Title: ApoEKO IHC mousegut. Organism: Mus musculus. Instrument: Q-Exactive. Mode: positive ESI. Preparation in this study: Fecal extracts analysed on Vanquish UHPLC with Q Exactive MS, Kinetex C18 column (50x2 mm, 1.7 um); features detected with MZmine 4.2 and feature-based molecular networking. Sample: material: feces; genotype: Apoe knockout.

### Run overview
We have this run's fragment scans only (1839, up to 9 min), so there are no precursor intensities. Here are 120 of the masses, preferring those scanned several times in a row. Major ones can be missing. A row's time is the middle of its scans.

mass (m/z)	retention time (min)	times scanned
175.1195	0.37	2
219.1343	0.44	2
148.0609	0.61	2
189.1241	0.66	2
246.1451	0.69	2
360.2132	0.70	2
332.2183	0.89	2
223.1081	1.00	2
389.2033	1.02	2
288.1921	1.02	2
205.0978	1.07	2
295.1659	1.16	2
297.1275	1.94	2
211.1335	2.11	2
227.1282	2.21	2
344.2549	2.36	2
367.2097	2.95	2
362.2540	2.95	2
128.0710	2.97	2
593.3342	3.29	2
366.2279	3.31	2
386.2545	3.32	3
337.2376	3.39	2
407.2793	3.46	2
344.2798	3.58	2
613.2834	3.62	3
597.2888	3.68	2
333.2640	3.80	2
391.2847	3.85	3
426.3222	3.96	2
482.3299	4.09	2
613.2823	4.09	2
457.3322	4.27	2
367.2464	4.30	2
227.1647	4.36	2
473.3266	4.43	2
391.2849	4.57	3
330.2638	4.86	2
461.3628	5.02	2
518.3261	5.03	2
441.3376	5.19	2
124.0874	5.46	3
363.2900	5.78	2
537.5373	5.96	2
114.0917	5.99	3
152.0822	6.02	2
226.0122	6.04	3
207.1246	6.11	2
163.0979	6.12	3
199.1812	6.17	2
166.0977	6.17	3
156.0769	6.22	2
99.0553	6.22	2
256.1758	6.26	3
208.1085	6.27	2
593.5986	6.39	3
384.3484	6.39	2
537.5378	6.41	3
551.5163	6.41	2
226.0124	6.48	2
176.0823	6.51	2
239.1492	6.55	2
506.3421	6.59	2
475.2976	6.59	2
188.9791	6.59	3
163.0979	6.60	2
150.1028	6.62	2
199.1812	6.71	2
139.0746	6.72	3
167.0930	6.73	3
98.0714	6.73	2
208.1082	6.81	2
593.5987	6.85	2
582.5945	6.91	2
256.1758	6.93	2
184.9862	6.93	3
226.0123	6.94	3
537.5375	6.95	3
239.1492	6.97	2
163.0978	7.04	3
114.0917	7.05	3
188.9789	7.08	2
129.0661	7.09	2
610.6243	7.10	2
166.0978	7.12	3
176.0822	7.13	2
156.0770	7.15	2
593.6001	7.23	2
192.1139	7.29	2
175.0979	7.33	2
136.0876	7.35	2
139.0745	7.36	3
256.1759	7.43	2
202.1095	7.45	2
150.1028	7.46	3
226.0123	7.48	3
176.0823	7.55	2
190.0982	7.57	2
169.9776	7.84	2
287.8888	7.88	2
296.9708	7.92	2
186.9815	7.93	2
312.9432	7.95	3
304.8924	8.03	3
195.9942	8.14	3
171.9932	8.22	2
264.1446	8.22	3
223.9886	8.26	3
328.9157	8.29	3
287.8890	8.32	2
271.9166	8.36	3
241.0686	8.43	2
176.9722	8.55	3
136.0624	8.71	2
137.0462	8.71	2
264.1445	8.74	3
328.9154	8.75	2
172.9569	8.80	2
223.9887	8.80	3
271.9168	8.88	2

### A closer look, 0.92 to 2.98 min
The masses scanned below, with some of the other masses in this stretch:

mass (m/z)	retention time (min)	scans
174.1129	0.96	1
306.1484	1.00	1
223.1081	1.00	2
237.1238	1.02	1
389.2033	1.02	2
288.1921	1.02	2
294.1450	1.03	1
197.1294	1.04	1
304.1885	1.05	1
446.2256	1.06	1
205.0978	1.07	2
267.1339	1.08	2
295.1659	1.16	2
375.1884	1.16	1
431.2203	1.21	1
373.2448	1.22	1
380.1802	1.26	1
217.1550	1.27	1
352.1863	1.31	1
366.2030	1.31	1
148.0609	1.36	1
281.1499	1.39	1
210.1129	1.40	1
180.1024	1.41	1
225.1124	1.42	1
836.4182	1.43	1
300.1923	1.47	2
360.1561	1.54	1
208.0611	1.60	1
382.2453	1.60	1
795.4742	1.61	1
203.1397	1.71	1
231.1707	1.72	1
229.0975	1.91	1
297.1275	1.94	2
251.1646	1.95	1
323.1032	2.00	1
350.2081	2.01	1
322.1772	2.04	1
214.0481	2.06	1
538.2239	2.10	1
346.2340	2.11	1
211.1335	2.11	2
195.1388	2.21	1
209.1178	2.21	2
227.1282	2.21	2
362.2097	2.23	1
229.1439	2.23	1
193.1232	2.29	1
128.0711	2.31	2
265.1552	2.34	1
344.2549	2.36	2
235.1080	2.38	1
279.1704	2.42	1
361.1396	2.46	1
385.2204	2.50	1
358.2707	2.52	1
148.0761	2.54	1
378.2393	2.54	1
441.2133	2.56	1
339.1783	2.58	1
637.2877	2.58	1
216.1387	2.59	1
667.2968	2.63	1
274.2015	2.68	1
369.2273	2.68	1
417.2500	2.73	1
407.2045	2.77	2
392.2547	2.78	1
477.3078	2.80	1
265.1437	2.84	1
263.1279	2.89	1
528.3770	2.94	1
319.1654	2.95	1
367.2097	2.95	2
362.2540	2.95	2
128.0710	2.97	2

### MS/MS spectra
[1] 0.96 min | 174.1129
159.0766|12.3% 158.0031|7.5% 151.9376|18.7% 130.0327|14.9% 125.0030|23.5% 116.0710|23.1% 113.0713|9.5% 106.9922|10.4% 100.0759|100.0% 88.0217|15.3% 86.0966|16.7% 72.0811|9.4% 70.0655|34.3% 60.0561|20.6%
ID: C8H16NO3+; most likely C8H15NO3 as [M+H]+. No structure assigned. Estimated probability 0.93.
Annotated peaks:
  70.0655 C4H8N+
  72.0811 C4H10N+
  86.0966 C5H12N+ loss of C3H4O3
  100.0759 C5H10NO+ loss of C3H6O2
  116.0710 C5H10NO2+ loss of C3H6O

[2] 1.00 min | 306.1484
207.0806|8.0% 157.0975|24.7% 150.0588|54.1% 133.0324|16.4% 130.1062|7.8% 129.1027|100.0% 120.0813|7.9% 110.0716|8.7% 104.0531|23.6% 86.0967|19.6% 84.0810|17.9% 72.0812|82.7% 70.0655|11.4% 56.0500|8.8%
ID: C12H24N3O4S+; most likely C12H23N3O4S as [M+H]+. No structure assigned. Estimated probability 0.98. Class: Carboxylic acids and derivatives.
Possible structures for C12H23N3O4S [M+H]+ (probability):
  Val-Gly-Met, CSCCC(NC(=O)CNC(=O)C(N)C(C)C)C(=O)O: 23%
  Gly-Val-Met, CSCCC(NC(=O)C(NC(=O)CN)C(C)C)C(=O)O: 10%
  none of these: 67%
Annotated peaks:
  56.0500 C3H6N+
  70.0655 C4H8N+
  72.0812 C4H10N+
  84.0810 C5H10N+
  86.0967 C5H12N+
  104.0531 C4H10NS+
  110.0716 C5H8N3+
  120.0813 C8H10N+
  129.1027 C6H13N2O+
  133.0324 C5H9O2S+
  150.0588 C5H12NO2S+
  157.0975 C7H13N2O2+
  207.0806 C7H15N2O3S+ loss of C5H9NO

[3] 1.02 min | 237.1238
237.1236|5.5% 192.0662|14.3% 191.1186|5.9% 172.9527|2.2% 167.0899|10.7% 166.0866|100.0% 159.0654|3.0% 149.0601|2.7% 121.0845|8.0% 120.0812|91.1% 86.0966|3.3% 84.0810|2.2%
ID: C12H17N2O3+; most likely C12H16N2O3 as [M+H]+. No structure assigned. Estimated probability 0.98. Class: Carboxylic acids and derivatives.
Possible structures for C12H16N2O3 [M+H]+ (probability):
  Ala-phe, CC(N)C(=O)NC(Cc1ccccc1)C(=O)O: 30%
  none of these: 70%
Annotated peaks:
  120.0812 C8H10N+
  166.0866 C9H12NO2+ loss of C3H5NO
  191.1186 C11H15N2O+ loss of CH2O2
  192.0662 C10H10NO3+ loss of C2H7N
  237.1236 C12H17N2O3+ (precursor)

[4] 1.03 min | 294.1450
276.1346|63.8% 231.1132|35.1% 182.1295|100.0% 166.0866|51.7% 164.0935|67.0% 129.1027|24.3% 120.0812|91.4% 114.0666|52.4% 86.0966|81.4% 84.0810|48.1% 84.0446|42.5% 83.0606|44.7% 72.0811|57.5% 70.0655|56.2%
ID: C14H20N3O4+; most likely C14H19N3O4 as [M+H]+. No structure assigned. Estimated probability 1.00. Class: Carboxylic acids and derivatives.
Possible structures for C14H19N3O4 [M+H]+ (probability):
  Gln-Phe, NC(=O)CCC(N)C(=O)NC(Cc1ccccc1)C(=O)O: 44%
  none of these: 56%
Annotated peaks:
  70.0655 C4H8N+
  72.0811 C4H10N+
  83.0606 C4H7N2+
  84.0446 C4H6NO+
  84.0810 C5H10N+
  86.0966 C5H12N+
  114.0666 C4H8N3O+
  120.0812 C8H10N+
  129.1027 C6H13N2O+
  166.0866 C9H12NO2+
  182.1295 C9H16N3O+
  231.1132 C13H15N2O2+ loss of CH5NO2
  276.1346 C14H18N3O3+ loss of H2O

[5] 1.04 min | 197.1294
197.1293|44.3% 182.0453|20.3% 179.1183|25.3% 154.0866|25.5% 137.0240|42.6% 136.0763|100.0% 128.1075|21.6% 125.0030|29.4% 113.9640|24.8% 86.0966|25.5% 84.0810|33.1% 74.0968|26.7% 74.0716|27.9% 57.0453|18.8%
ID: Mass differences fit H2O to 179.1183. By mass alone: 154.0866 C8H12NO2+, 136.0763 C8H10NO+, 128.1075 C7H14NO+, 86.0966 C5H12N+, 84.0810 C5H10N+, 74.0968 C4H12N+, 74.0716 C2H8N3+, 57.0453 C2H5N2+. Commonly read as 136.0763 (tyrosine immonium), 86.0966 (leucine or isoleucine immonium), 84.0810 (lysine or pipecolate immonium), though other structures fit.

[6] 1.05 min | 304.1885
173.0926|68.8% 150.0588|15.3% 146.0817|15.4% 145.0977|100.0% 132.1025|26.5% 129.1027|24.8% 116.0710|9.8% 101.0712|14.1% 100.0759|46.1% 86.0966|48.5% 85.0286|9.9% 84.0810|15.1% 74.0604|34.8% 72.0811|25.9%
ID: C13H26N3O5+; most likely C13H25N3O5 as [M+H]+. No structure assigned. Estimated probability 0.99.
Possible structures for C13H25N3O5 [M+H]+ (probability):
  Thr-Ala-Ile, CCC(C)C(NC(=O)C(C)NC(=O)C(N)C(C)O)C(=O)O: 9%
  Thr-Ala-Leu, CC(C)CC(NC(=O)C(C)NC(=O)C(N)C(C)O)C(=O)O: 5%
  Ala-Thr-Ile, CCC(C)C(NC(=O)C(NC(=O)C(C)N)C(C)O)C(=O)O: 3%
  none of these: 83%
Annotated peaks:
  72.0811 C4H10N+
  74.0604 C3H8NO+
  84.0810 C5H10N+
  85.0286 C4H5O2+
  86.0966 C5H12N+
  100.0759 C5H10NO+
  101.0712 C4H9N2O+
  116.0710 C5H10NO2+
  129.1027 C6H13N2O+
  132.1025 C6H14NO2+
  145.0977 C6H13N2O2+
  146.0817 C6H12NO3+
  173.0926 C7H13N2O3+

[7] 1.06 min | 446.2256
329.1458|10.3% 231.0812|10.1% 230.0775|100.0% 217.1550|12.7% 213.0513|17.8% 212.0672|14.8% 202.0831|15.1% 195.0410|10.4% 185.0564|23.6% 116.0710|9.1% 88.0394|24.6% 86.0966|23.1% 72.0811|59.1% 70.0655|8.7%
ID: C18H32N5O8+; most likely C18H31N5O8 as [M+H]+. No structure assigned. Estimated probability 0.97. Class: Polypeptides.
Possible structures for C18H31N5O8 [M+H]+ (probability):
  CC(C)C(NC(=O)C(NC(=O)C(CC(N)=O)NC(=O)C(N)CC(=O)O)C(C)C)C(=O)O (in silico): 18%
  none of these: 82%
Annotated peaks:
  70.0655 C4H8N+
  72.0811 C4H10N+
  86.0966 C5H12N+
  88.0394 C3H6NO2+
  116.0710 C5H10NO2+
  185.0564 C7H9N2O4+
  195.0410 C8H7N2O4+
  202.0831 C7H12N3O4+
  212.0672 C8H10N3O4+
  213.0513 C8H9N2O5+
  217.1550 C10H21N2O3+
  230.0775 C8H12N3O5+
  329.1458 C13H21N4O6+

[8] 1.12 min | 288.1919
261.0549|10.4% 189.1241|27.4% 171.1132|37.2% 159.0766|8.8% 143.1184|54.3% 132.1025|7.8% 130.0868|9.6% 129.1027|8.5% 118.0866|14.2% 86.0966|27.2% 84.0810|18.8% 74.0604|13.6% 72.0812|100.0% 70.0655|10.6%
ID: C13H26N3O4+; most likely C13H25N3O4 as [M+H]+. No structure assigned. Estimated probability 0.98.
Possible structures for C13H25N3O4 [M+H]+ (probability):
  Ala-Val-Val, CC(N)C(=O)NC(C(=O)NC(C(=O)O)C(C)C)C(C)C: 35%
  Val-Ala-Val, CC(NC(=O)C(N)C(C)C)C(=O)NC(C(=O)O)C(C)C: 4%
  none of these: 61%
Annotated peaks:
  70.0655 C4H8N+
  72.0812 C4H10N+
  74.0604 C3H8NO+
  84.0810 C5H10N+
  86.0966 C5H12N+
  118.0866 C5H12NO2+
  129.1027 C6H13N2O+
  130.0868 C6H12NO2+
  132.1025 C6H14NO2+
  143.1184 C7H15N2O+
  159.0766 C6H11N2O3+
  171.1132 C8H15N2O2+
  189.1241 C8H17N2O3+ loss of C5H9NO

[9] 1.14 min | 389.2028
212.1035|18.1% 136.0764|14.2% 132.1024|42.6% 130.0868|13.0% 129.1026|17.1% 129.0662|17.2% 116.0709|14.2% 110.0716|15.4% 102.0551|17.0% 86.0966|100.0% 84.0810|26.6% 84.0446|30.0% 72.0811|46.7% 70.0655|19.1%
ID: C16H29N4O7+; most likely C16H28N4O7 as [M+H]+. No structure assigned. Estimated probability 0.97.
Possible structures for C16H28N4O7 [M+H]+ (probability):
  Gln-Glu-Ile, CCC(C)C(NC(=O)C(CCC(=O)O)NC(=O)C(N)CCC(N)=O)C(=O)O: 6%
  Glu-Gln-Ile, CCC(C)C(NC(=O)C(CCC(N)=O)NC(=O)C(N)CCC(=O)O)C(=O)O: 4%
  none of these: 90%
Annotated peaks:
  70.0655 C4H8N+
  72.0811 C4H10N+
  84.0446 C4H6NO+
  84.0810 C5H10N+
  86.0966 C5H12N+
  102.0551 C4H8NO2+
  110.0716 C5H8N3+
  116.0709 C5H10NO2+
  129.0662 C5H9N2O2+
  129.1026 C6H13N2O+
  130.0868 C6H12NO2+
  132.1024 C6H14NO2+
  136.0764 C8H10NO+
  212.1035 C9H14N3O3+

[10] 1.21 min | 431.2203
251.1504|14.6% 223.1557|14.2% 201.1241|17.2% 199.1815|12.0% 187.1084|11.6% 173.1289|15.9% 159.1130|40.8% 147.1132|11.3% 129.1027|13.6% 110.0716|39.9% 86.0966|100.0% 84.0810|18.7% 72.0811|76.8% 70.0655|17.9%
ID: By mass alone: 173.1289 C8H17N2O2+, 159.1130 C7H15N2O2+, 147.1132 C6H15N2O2+, 129.1027 C6H13N2O+, 110.0716 C5H8N3+, 86.0966 C5H12N+, 84.0810 C5H10N+, 72.0811 C4H10N+, 70.0655 C4H8N+. Commonly read as 110.0716 (histidine immonium), 86.0966 (leucine or isoleucine immonium), 84.0810 (lysine or pipecolate immonium), though other structures fit. Candidate ion formulas, none certain: C19H32N6NaO2S+, score 0.22.

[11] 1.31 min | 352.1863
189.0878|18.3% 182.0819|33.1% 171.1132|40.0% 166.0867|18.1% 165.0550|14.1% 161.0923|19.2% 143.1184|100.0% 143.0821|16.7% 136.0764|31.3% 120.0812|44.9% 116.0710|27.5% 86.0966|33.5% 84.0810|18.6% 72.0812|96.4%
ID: C17H26N3O5+; most likely C17H25N3O5 as [M+H]+. No structure assigned. Estimated probability 0.97. Class: Polypeptides.
Possible structures for C17H25N3O5 [M+H]+ (probability):
  Ala-Val-Tyr, CC(N)C(=O)NC(C(=O)NC(Cc1ccc(O)cc1)C(=O)O)C(C)C: 51%
  Val-Ala-Tyr, CC(NC(=O)C(N)C(C)C)C(=O)NC(Cc1ccc(O)cc1)C(=O)O: 10%
  Gly-Leu-Tyr, CC(C)CC(NC(=O)CN)C(=O)NC(Cc1ccc(O)cc1)C(=O)O: 8%
  none of these: 31%
Annotated peaks:
  72.0812 C4H10N+
  84.0810 C5H10N+
  86.0966 C5H12N+
  116.0710 C5H10NO2+
  120.0812 C8H10N+
  136.0764 C8H10NO+
  143.0821 C6H11N2O2+
  143.1184 C7H15N2O+
  161.0923 C6H13N2O3+
  165.0550 C9H9O3+
  166.0867 C9H12NO2+
  171.1132 C8H15N2O2+
  182.0819 C9H12NO3+
  189.0878 C7H13N2O4+

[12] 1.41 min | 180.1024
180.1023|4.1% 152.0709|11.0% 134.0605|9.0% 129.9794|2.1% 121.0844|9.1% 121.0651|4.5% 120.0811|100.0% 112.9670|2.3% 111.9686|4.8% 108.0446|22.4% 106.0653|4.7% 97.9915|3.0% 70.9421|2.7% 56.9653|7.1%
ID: C10H14NO2+; most likely C10H13NO2 as [M+H]+. No structure assigned. Estimated probability 0.93.
Possible structures for C10H13NO2 [M+H]+ (probability):
  N-[4-(2-hydroxyethyl)phenyl]acetamide, CC(=O)Nc1ccc(CCO)cc1: 6%
  Methyl l-phenylalaninate, COC(=O)C(N)Cc1ccccc1: 4%
  none of these: 90%
Annotated peaks:
  106.0653 C7H8N+ loss of C3H6O2
  108.0446 C6H6NO+ loss of C4H8O
  120.0811 C8H10N+ loss of C2H4O2
  121.0651 C8H9O+ loss of C2H5NO
  134.0605 C8H8NO+ loss of C2H6O
  152.0709 C8H10NO2+ loss of C2H4
  180.1023 C10H14NO2+ (precursor)

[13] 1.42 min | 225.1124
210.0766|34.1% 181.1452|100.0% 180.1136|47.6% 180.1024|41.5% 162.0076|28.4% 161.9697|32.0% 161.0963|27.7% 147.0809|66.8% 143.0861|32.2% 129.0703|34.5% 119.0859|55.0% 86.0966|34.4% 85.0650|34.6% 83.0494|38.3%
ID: Mass differences fit CH2O2 + H2O to 161.0963. By mass alone: 119.0859 C9H11+, 86.0966 C5H12N+, 85.0650 C5H9O+, 83.0494 C5H7O+. Commonly read as 86.0966 (leucine or isoleucine immonium), though other structures fit.

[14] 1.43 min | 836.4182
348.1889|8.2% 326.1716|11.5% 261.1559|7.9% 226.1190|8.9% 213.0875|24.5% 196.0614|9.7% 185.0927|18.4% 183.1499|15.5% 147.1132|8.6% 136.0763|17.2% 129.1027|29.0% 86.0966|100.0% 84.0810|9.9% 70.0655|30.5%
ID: Composition C37H58N9O13+; not identified further. Estimated probability 0.92.
Annotated peaks:
  70.0655 C4H8N+
  84.0810 C5H10N+
  86.0966 C5H12N+
  129.1027 C6H13N2O+
  136.0763 C8H10NO+
  147.1132 C6H15N2O2+
  183.1499 C10H19N2O+
  185.0927 C8H13N2O3+
  213.0875 C9H13N2O4+
  226.1190 C10H16N3O3+
  261.1559 C10H21N4O4+
  326.1716 C15H24N3O5+

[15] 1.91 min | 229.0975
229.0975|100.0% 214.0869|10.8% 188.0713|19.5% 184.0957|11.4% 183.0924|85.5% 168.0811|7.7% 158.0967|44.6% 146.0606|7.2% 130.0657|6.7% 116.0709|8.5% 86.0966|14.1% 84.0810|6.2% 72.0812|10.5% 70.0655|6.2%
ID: Composition C13H13N2O2+; not identified further. Estimated probability 1.00.
Annotated peaks:
  70.0655 C4H8N+
  130.0657 C9H8N+ loss of C4H5NO2
  146.0606 C9H8NO+ loss of C4H5NO
  158.0967 C11H12N+ loss of C2HNO2
  168.0811 C12H10N+ loss of CH3NO2
  183.0924 C12H11N2+ loss of CH2O2
  188.0713 C11H10NO2+ loss of C2H3N
  229.0975 C13H13N2O2+ (precursor)

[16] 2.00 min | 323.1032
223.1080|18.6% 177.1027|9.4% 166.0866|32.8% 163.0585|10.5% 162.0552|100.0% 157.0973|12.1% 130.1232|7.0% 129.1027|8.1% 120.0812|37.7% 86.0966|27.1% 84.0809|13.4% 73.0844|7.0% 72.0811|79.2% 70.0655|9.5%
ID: Composition C18H15N2O4+; not identified further.

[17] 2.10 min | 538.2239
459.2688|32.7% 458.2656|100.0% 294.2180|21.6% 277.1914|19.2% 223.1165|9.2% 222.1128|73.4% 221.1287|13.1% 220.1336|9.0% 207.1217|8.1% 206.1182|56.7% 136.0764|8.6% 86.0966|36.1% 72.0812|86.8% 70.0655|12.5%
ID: C25H36N3O8S+; most likely C25H35N3O8S as [M+H]+. No structure assigned. Estimated probability 0.92.
Annotated peaks:
  70.0655 C4H8N+
  72.0812 C4H10N+
  86.0966 C5H12N+
  136.0764 C8H10NO+
  206.1182 C12H16NO2+
  220.1336 C13H18NO2+
  221.1287 C12H17N2O2+
  222.1128 C12H16NO3+
  277.1914 C16H25N2O2+
  294.2180 C16H28N3O2+
  458.2656 C25H36N3O5+ loss of SO3

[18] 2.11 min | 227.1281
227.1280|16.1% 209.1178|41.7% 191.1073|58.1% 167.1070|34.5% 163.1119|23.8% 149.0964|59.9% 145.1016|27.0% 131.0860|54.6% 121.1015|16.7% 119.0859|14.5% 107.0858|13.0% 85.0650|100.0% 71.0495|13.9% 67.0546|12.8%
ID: [M+H]+ of C12H18O4. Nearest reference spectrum 12-hydroxyjasmonic acid, O=C(O)CC1CCC(=O)C1CC=CCCO; the fit is partial, so an isomer is as likely.
Annotated peaks:
  67.0546 C5H7+
  71.0495 C4H7O+
  85.0650 C5H9O+
  119.0859 C9H11+
  131.0860 C10H11+
  145.1016 C11H13+
  149.0964 C10H13O+ loss of C2H6O3
  163.1119 C11H15O+ loss of CH2O2 + H2O
  167.1070 C10H15O2+ loss of C2H4O2
  191.1073 C12H15O2+ loss of 2 H2O
  209.1178 C12H17O3+ loss of H2O
  227.1280 C12H19O4+ (precursor)

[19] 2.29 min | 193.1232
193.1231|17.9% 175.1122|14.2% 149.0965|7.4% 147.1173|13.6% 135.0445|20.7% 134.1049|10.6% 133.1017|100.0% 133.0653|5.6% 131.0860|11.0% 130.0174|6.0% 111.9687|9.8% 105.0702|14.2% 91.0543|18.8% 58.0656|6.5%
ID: Composition C12H17O2+; not identified further. Estimated probability 1.00.
Possible structures for C12H16O2 [M+H]+ (probability):
  CC(=O)OC1CC2CC1C1CC=CC21: 10%
  C=C(C)C1C=CC2(C)OC(=O)CC2C1: 6%
  none of these: 84%
Annotated peaks:
  91.0543 C7H7+
  105.0702 C8H9+ loss of C4H8O2
  131.0860 C10H11+ loss of C2H6O2
  133.0653 C9H9O+ loss of C3H8O
  133.1017 C10H13+ loss of C2H4O2
  135.0445 C8H7O2+ loss of C4H10
  147.1173 C11H15+ loss of CH2O2
  149.0965 C10H13O+ loss of C2H4O
  175.1122 C12H15O+ loss of H2O
  193.1231 C12H17O2+ (precursor)

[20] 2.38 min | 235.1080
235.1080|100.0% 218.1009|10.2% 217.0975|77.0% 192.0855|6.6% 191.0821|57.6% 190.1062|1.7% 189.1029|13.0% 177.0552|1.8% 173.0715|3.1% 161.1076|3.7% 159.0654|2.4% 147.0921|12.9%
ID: Composition C12H15N2O3+; not identified further. Estimated probability 1.00.
Annotated peaks:
  147.0921 C9H11N2+ loss of C3H4O3
  161.1076 C10H13N2+ loss of C2H2O3
  189.1029 C11H13N2O+ loss of CH2O2
  191.0821 C10H11N2O2+ loss of C2H4O
  217.0975 C12H13N2O2+ loss of H2O
  235.1080 C12H15N2O3+ (precursor)

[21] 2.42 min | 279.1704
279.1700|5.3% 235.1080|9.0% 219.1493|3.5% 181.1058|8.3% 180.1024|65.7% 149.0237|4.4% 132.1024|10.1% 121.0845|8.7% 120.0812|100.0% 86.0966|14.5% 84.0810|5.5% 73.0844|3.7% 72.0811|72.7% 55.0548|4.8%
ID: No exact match. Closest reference: Valylphenylalanine, CC(C)C(N)C(=O)NC(Cc1ccccc1)C(=O)O ([M+H]+ 265.1547), shifted by +14.0157 (+CH2). 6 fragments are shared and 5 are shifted. Ion C15H23N2O3+, neutral C15H22N2O3. Reads as one more CH2 (methylated form or homolog). The formula is firmer than the structure.
Annotated peaks:
  72.0811 C4H10N+
  86.0966 C5H12N+
  120.0812 C8H10N+
  180.1024 C10H14NO2+ loss of C5H9NO
  279.1700 C15H23N2O3+ (precursor)

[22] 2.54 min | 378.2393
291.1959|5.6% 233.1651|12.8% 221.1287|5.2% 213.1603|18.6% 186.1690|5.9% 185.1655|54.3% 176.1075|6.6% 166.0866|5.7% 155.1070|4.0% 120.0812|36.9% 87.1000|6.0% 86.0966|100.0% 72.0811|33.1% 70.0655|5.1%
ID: C20H32N3O4+; most likely C20H31N3O4 as [M+H]+. No structure assigned. Estimated probability 0.97.
Possible structures for C20H31N3O4 [M+H]+ (probability):
  Ile-Phe-Val, CCC(C)C(N)C(=O)NC(Cc1ccccc1)C(=O)NC(C(=O)O)C(C)C: 23%
  Leu-Phe-Val, CC(C)CC(N)C(=O)NC(Cc1ccccc1)C(=O)NC(C(=O)O)C(C)C: 5%
  Leu-Val-Phe, CC(C)CC(N)C(=O)NC(C(=O)NC(Cc1ccccc1)C(=O)O)C(C)C: 4%
  none of these: 68%
Annotated peaks:
  70.0655 C4H8N+
  72.0811 C4H10N+
  86.0966 C5H12N+
  120.0812 C8H10N+
  155.1070 C9H15O2+
  166.0866 C9H12NO2+
  176.1075 C11H14NO+
  185.1655 C10H21N2O+
  213.1603 C11H21N2O2+
  221.1287 C12H17N2O2+
  233.1651 C14H21N2O+
  291.1959 C18H27O3+ loss of C2H5N3O

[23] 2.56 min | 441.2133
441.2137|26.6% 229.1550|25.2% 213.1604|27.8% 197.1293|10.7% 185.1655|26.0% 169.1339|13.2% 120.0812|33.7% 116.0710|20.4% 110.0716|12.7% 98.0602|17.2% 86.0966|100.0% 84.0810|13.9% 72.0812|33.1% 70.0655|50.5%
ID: By mass alone: 169.1339 C9H17N2O+, 120.0812 C8H10N+, 116.0710 C5H10NO2+, 110.0716 C5H8N3+, 98.0602 C5H8NO+, 86.0966 C5H12N+, 84.0810 C5H10N+, 72.0812 C4H10N+, 70.0655 C4H8N+. Commonly read as 120.0812 (phenylalanine immonium), 86.0966 (leucine or isoleucine immonium), 70.0655 (proline immonium), though other structures fit. Candidate ion formulas, none certain: C23H29N4O5+, score 0.40.

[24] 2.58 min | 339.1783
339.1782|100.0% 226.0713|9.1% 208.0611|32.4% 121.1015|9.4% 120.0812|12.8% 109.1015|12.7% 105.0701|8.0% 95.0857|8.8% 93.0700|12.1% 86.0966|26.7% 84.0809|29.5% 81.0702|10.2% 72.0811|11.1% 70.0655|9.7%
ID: Formula only (level 4): C14H22N6O4, [M+H]+.
Annotated peaks:
  70.0655 C4H8N+
  72.0811 C4H10N+
  81.0702 C6H9+
  84.0809 C5H10N+
  86.0966 C5H12N+
  93.0700 C7H9+
  95.0857 C7H11+
  105.0701 C8H9+
  109.1015 C8H13+
  120.0812 C8H10N+
  121.1015 C9H13+
  208.0611 C10H10NO4+
  226.0713 C8H10N4O4+•
  339.1782 C14H23N6O4+ (precursor)

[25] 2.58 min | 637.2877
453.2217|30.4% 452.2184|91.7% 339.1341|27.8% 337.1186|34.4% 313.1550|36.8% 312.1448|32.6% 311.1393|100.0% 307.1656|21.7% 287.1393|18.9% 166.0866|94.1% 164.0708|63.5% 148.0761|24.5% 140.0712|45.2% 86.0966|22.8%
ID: C33H41N4O9+; most likely C33H40N4O9 as [M+H]+. No structure assigned. Estimated probability 0.91. Class: Tetrapyrroles and derivatives.
Possible structures for C33H40N4O9 [M+H]+ (probability):
  CC1=C(CCC(=O)O)C(=Cc2[nH]c(CC3NC(=O)C(C(O)CO)=C3C)c(C)c2CCC(=O)O)N=C1C=C1NC(=O)C(C)=C1CCO (in silico): 6%
  Cc1c(C=O)[nH]c(Cc2[nH]c3c(c2C)C(=O)C(C(=O)O)C3c2[nH]c(CC3NC(=O)C(CO)C3C)c(C)c2CCC(=O)O)c1CCO (in silico): 5%
  none of these: 89%
Annotated peaks:
  86.0966 C5H12N+
  140.0712 C7H10NO2+
  148.0761 C9H10NO+
  164.0708 C9H10NO2+
  166.0866 C9H12NO2+
  287.1393 C16H19N2O3+
  307.1656 C16H23N2O4+
  311.1393 C18H19N2O3+
  313.1550 C18H21N2O3+
  337.1186 C19H17N2O4+
  339.1341 C19H19N2O4+
  452.2184 C25H30N3O5+

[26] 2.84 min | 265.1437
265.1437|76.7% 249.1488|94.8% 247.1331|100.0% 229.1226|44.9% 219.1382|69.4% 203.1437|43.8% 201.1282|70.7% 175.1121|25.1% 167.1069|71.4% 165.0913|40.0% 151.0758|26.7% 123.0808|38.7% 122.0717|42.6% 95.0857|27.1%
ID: Formula only (level 4): ion C15H21O4+; adduct uncertain.
Annotated peaks:
  95.0857 C7H11+
  123.0808 C8H11O+
  151.0758 C9H11O2+
  165.0913 C10H13O2+
  167.1069 C10H15O2+ loss of C5H6O2
  175.1121 C12H15O+ loss of C3H6O3
  201.1282 C14H17O+ loss of CH2O2 + H2O
  203.1437 C14H19O+ loss of CH2O3
  219.1382 C14H19O2+ loss of CH2O2
  229.1226 C15H17O2+ loss of 2 H2O
  247.1331 C15H19O3+ loss of H2O
  265.1437 C15H21O4+ (precursor)

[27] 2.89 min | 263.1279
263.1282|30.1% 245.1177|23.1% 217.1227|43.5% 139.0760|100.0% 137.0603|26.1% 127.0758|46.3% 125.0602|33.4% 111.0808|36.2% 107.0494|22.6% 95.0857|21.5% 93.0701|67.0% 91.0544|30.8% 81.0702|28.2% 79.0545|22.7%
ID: Precursor ion composition C15H19O4+; no structure assigned.
Annotated peaks:
  79.0545 C6H7+
  81.0702 C6H9+
  91.0544 C7H7+
  93.0701 C7H9+
  95.0857 C7H11+
  107.0494 C7H7O+
  111.0808 C7H11O+
  125.0602 C7H9O2+
  127.0758 C7H11O2+
  137.0603 C8H9O2+
  139.0760 C8H11O2+
  217.1227 C14H17O2+ loss of CH2O2
  245.1177 C15H17O3+ loss of H2O
  263.1282 C15H19O4+ (precursor)

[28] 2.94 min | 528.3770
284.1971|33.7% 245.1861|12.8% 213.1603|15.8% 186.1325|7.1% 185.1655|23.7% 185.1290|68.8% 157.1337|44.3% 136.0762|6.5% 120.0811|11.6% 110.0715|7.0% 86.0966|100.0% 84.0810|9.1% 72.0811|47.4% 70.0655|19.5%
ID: C26H50N5O6+; most likely C26H49N5O6 as [M+H]+. No structure assigned. Estimated probability 0.98.
Annotated peaks:
  70.0655 C4H8N+
  72.0811 C4H10N+
  84.0810 C5H10N+
  86.0966 C5H12N+
  110.0715 C5H8N3+
  120.0811 C8H10N+
  136.0762 C8H10NO+
  157.1337 C8H17N2O+
  185.1290 C9H17N2O2+
  185.1655 C10H21N2O+
  213.1603 C11H21N2O2+
  245.1861 C12H25N2O3+
  284.1971 C14H26N3O3+

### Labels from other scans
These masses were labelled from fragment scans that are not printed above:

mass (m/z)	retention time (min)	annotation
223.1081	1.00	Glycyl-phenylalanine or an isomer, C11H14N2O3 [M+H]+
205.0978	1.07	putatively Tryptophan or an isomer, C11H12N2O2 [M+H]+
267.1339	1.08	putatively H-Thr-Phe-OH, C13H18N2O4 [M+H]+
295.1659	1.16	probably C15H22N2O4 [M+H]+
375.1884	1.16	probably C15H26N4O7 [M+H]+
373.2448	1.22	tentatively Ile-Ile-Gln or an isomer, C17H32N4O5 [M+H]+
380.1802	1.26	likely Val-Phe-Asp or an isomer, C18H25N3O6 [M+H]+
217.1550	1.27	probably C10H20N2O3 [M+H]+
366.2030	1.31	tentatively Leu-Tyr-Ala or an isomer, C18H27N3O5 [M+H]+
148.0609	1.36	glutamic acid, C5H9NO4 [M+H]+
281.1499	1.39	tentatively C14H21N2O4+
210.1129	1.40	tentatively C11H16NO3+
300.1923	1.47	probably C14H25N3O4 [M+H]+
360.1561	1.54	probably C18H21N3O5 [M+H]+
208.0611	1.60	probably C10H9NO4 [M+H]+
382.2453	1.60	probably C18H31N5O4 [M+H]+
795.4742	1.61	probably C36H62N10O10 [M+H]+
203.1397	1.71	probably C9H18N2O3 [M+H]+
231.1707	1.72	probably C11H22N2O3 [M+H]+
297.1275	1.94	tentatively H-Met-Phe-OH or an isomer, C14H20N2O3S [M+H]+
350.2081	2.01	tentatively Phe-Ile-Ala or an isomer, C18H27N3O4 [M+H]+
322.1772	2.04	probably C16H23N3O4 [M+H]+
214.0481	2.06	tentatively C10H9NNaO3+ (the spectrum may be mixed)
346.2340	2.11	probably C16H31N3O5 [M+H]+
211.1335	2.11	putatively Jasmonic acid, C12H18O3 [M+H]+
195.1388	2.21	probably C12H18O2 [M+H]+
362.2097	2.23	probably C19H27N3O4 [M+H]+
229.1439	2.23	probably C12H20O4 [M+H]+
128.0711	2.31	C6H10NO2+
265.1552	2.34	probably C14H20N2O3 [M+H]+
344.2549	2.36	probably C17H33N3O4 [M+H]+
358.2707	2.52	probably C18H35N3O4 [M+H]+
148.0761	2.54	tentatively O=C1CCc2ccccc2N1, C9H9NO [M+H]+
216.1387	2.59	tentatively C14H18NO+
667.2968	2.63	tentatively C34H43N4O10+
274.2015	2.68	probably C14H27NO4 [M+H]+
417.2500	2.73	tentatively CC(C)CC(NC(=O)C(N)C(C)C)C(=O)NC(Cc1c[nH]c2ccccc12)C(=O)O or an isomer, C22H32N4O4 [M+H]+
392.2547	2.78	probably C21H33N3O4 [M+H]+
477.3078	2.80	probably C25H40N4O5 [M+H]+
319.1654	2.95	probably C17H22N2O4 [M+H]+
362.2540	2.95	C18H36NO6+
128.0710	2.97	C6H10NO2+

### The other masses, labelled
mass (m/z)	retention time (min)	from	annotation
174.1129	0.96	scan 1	probably C8H15NO3 [M+H]+
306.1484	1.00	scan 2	probably C12H23N3O4S [M+H]+
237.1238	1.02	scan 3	probably C12H16N2O3 [M+H]+
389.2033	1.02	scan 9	probably C16H28N4O7 [M+H]+
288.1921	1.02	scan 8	probably C13H25N3O4 [M+H]+
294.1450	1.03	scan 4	probably C14H19N3O4 [M+H]+
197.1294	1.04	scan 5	no label
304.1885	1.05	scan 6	probably C13H25N3O5 [M+H]+
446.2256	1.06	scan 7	probably C18H31N5O8 [M+H]+
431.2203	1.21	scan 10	no label
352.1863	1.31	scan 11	probably C17H25N3O5 [M+H]+
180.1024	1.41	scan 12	probably C10H13NO2 [M+H]+
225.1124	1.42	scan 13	no label
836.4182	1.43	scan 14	C37H58N9O13+
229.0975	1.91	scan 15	C13H13N2O2+
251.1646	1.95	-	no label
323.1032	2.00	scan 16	probably C18H15N2O4+
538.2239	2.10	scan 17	probably C25H35N3O8S [M+H]+
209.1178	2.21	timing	probably [M+H-H2O]+ of the molecule that gives 227.1282 (tentatively 12-hydroxyjasmonic acid or an isomer)
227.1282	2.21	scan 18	tentatively 12-hydroxyjasmonic acid or an isomer, C12H18O4 [M+H]+
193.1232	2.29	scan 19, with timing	probably [M+H-2H2O]+ of the molecule that gives 229.1439 (C12H20O4)
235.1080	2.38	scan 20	C12H15N2O3+
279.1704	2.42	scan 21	probably C15H22N2O3 [M+H]+
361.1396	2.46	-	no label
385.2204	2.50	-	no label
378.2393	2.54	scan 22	probably C20H31N3O4 [M+H]+
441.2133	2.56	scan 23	no label
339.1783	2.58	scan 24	probably C14H22N6O4 [M+H]+
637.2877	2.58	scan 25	probably C33H40N4O9 [M+H]+
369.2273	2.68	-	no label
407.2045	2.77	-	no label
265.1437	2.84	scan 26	C15H21O4+
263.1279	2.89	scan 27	C15H19O4+
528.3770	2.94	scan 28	probably C26H49N5O6 [M+H]+
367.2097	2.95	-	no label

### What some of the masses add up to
- At 2.21 min, 2 masses probably come from one molecule, tentatively 12-hydroxyjasmonic acid or an isomer (C12H18O4): 227.1282 [M+H]+ and 209.1178 [M+H-H2O]+.
- At 2.23 min, 2 masses probably come from one molecule, C12H20O4: 229.1439 [M+H]+ and 193.1232 [M+H-2H2O]+.